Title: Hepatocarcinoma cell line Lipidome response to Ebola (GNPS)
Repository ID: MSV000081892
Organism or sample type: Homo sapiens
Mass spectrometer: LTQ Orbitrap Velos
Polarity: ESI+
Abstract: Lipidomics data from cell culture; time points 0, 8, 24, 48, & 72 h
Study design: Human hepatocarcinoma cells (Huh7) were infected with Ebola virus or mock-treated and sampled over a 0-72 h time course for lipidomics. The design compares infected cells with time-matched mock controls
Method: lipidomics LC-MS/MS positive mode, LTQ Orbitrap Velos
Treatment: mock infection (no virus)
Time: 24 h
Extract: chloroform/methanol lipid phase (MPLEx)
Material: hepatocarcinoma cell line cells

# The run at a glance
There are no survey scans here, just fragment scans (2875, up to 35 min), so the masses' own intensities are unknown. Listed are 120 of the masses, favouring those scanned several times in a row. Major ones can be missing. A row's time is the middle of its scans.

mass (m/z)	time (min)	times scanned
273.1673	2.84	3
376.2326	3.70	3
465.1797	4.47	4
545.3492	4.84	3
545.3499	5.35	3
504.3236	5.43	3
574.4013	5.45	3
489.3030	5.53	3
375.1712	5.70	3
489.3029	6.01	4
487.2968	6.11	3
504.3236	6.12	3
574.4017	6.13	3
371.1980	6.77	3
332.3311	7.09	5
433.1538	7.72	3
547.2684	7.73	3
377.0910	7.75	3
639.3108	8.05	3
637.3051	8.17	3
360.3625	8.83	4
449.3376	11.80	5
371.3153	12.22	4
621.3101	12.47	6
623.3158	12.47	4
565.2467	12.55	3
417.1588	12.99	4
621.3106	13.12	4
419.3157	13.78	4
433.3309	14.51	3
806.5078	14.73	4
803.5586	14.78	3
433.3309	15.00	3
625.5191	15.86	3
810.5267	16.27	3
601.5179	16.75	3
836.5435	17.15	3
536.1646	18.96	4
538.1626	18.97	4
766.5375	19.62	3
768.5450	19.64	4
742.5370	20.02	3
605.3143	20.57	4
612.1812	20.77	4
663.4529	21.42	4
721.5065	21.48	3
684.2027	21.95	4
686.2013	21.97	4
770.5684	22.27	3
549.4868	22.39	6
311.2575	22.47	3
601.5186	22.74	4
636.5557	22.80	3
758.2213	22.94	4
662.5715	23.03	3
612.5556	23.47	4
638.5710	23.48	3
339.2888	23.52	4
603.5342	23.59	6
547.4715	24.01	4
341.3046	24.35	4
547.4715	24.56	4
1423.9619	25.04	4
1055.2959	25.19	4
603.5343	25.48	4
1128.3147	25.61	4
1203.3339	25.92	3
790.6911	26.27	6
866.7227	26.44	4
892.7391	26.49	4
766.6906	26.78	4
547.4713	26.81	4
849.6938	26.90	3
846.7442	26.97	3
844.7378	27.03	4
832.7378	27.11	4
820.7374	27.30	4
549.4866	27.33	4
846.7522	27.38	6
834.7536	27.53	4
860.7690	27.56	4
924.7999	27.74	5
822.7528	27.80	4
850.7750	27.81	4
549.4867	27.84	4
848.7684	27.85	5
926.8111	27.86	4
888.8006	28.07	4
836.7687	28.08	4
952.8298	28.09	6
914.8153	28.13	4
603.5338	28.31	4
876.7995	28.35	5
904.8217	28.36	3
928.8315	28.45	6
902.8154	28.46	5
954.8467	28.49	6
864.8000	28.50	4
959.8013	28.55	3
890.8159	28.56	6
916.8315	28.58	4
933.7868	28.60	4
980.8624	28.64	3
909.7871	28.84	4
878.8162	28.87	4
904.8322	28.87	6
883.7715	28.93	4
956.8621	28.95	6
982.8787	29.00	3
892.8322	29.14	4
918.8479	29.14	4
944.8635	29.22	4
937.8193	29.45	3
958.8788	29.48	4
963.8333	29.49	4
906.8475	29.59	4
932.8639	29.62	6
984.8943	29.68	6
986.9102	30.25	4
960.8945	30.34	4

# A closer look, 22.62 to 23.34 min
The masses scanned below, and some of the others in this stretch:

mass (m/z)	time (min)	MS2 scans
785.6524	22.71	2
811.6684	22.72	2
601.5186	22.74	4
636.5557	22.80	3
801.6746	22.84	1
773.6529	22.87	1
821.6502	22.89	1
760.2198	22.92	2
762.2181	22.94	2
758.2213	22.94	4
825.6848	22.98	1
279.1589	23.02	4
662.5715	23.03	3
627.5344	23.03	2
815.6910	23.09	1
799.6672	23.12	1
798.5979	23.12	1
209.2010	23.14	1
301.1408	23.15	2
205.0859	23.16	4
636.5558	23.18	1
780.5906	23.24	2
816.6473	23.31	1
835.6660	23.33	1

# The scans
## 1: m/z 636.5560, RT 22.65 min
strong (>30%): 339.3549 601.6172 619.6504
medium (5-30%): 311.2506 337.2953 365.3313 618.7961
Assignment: Ion formula probably C39H74NO5+. This scan alone may not settle the call. Some main peaks are unassigned, so the spectrum may be mixed.

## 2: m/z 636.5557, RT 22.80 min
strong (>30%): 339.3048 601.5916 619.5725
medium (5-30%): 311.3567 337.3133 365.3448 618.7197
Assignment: Reads as inorganic or metal-containing ion. (p = 0.80)

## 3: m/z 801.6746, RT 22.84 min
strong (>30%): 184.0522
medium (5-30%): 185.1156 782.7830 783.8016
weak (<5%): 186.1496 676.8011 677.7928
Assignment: Ion formula probably C46H92N2O6P+. What was isolated is the M+2 isotope of that ion. (p = 0.61)

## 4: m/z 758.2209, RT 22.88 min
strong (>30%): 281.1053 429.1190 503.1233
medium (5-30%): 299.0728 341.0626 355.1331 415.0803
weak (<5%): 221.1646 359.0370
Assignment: Reads as siloxane background ion. This scan alone may not settle the call. (p = 0.93)

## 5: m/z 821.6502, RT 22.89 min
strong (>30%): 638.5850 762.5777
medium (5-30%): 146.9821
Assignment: C46H91N2NaO6P+; most likely C46H91N2O6P as [M+Na]+. No structure assigned. (p = 0.99).
Peaks:
- 146.9821 C2H5NaO4P+
- 638.5850 C41H77NNaO2+
- 762.5777 C43H82NNaO6P+ (C3H9N lost)

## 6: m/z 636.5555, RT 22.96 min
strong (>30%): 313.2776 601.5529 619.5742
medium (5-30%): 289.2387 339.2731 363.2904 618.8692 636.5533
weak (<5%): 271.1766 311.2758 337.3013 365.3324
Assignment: Ion formula probably C39H74NO5+. This scan alone may not settle the call. Some main peaks are unassigned, so the spectrum may be mixed.

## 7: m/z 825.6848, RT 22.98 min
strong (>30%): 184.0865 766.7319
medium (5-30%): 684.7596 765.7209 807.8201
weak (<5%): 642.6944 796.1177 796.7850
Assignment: A weak lead: SM 43:3;O2, C48H93N2O6P, [M+H]+. This scan alone may not settle the call. (p = 0.68)

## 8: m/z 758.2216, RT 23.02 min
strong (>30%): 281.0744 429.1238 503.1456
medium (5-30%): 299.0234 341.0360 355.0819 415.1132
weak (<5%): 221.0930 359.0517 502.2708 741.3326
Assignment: Reads as siloxane background ion. This scan alone may not settle the call. (p = 0.93)

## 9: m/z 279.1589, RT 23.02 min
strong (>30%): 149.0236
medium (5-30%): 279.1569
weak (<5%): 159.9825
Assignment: C16H23O4+; most likely C16H22O4 as [M+H]+. No structure assigned. (p = 0.84).
Peaks:
- 149.0236 C8H5O3+
- 279.1569 C16H23O4+ precursor
Chance of each structure for C16H22O4 [M+H]+:
- Dibutyl phthalate, CCCCOC(=O)c1ccccc1C(=O)OCCCC (0.34)
- Diisobutyl phthalate, CC(C)COC(=O)c1ccccc1C(=O)OCC(C)C (0.11)
- Octyl hydrogen phthalate, CCCCCCCCOC(=O)c1ccccc1C(=O)O (0.06)
- not listed (0.49)

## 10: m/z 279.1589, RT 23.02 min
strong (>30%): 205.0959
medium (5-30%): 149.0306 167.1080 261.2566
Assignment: Composition C16H23O4+; not identified further. This scan alone may not settle the call. Some main peaks are unassigned, so the spectrum may be mixed.

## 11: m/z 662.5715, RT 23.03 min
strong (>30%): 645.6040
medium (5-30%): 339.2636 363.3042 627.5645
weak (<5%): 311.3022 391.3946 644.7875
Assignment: Ion formula probably C41H76NO5+. This scan alone may not settle the call. Some main peaks are unassigned, so the spectrum may be mixed.

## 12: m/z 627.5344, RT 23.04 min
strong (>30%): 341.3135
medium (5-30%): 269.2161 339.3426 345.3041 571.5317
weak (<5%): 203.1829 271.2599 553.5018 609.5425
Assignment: Composition C41H71O4+; not identified further. This scan alone may not settle the call. Some main peaks are unassigned, so the spectrum may be mixed.

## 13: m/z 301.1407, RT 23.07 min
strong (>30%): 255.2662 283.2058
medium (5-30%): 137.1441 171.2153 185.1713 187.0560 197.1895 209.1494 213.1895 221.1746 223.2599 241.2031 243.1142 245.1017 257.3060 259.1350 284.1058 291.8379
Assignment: Composition C16H22NaO4+; not identified further. Another ion of the same compound would help confirm this. Some main peaks are unassigned, so the spectrum may be mixed.

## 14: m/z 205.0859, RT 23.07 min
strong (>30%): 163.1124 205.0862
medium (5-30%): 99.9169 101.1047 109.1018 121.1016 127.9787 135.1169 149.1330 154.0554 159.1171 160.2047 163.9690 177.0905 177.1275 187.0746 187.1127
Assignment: Composition C12H13O3+; not identified further. This scan alone may not settle the call.

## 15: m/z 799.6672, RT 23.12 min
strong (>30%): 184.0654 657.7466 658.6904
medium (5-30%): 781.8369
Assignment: Ion formula probably C46H92N2O6P+. This scan alone may not settle the call.

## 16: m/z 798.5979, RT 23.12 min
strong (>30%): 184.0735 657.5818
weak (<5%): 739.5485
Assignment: Ion formula probably C45H85NO8P+. (p = 0.81).
Peaks:
- 184.0735 C5H15NO4P+
- 657.5818 C43H77O4+

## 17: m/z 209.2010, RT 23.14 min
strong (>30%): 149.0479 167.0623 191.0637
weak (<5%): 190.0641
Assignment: Reads as siloxane background ion. This scan alone may not settle the call. (p = 0.93)

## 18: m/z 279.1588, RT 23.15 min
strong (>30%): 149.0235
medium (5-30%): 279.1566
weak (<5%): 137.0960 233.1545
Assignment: Tentatively Dibutyl phthalate, CCCCOC(=O)c1ccccc1C(=O)OCCCC or a related isomer (C16H22O4, [M+H]+). (p = 0.51). Likely class: Benzene and substituted derivatives.
Peaks:
- 137.0960 C9H13O+
- 149.0235 C8H5O3+
- 279.1566 C16H23O4+ precursor

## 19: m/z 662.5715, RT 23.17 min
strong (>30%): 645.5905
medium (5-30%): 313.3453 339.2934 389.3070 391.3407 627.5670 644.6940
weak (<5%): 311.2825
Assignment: Reads as inorganic or metal-containing ion. (p = 0.80)

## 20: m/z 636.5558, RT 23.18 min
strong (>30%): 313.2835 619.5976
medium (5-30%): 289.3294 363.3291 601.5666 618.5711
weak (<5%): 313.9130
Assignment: Composition C39H74NO5+; not identified further. This scan alone may not settle the call. Some main peaks are unassigned, so the spectrum may be mixed.

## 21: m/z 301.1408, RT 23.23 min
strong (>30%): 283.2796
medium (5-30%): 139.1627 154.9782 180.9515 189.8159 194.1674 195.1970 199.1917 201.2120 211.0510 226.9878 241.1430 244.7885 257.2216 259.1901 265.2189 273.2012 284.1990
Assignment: Ion formula probably C16H22NaO4+.

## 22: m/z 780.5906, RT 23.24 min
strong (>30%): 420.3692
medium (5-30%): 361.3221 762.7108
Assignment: Composition C45H83NO7P+; not identified further. This scan alone may not settle the call.

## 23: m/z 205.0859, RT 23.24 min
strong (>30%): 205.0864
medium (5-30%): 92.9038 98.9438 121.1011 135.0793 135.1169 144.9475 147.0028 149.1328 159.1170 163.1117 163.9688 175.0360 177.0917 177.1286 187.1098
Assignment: Ion formula probably C12H13O3+. This scan alone may not settle the call.

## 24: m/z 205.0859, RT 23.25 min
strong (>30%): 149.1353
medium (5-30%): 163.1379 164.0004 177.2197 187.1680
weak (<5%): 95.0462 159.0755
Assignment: Ion formula probably C12H13O3+. This scan alone may not settle the call. Some main peaks are unassigned, so the spectrum may be mixed.

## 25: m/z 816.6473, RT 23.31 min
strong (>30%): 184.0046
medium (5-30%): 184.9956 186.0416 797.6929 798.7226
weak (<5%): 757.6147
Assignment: Composition C46H91NO8P+; not identified further. This scan alone may not settle the call.

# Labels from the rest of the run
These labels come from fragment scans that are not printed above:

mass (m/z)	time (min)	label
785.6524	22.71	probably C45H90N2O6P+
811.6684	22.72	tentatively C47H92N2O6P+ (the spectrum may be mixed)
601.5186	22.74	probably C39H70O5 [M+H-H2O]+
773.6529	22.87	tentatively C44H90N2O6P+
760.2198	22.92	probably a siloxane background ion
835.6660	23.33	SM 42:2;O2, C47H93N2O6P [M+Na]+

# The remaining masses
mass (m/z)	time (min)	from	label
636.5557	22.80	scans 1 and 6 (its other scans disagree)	tentatively C39H74NO5+ (the spectrum may be mixed)
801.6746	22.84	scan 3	perhaps an isotope peak of C46H92N2O6P+
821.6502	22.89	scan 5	probably C46H91N2O6P [M+Na]+
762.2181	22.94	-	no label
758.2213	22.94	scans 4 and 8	probably a siloxane background ion
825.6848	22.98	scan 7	tentatively SM 43:3;O2, C48H93N2O6P [M+H]+
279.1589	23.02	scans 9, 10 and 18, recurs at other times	tentatively Dibutyl phthalate or an isomer, C16H22O4 [M+H]+, usually a lab contaminant (perhaps background, or a peak's tail)
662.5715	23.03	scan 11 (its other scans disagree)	tentatively C41H76NO5+ (the spectrum may be mixed)
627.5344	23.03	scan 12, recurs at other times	probably C41H71O4+ (the spectrum may be mixed) (perhaps background, or a peak's tail)
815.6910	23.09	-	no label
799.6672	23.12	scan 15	tentatively C46H92N2O6P+
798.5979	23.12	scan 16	tentatively C45H85NO8P+
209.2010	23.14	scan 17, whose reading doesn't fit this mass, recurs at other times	no label (perhaps background, or a peak's tail)
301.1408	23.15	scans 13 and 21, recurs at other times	probably C16H22NaO4+ (the spectrum may be mixed) (perhaps background, or a peak's tail)
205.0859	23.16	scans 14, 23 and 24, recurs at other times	probably C12H13O3+ (perhaps background, or a peak's tail)
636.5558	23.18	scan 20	probably C39H74NO5+ (the spectrum may be mixed)
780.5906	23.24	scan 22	probably C45H83NO7P+
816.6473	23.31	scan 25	probably C46H91NO8P+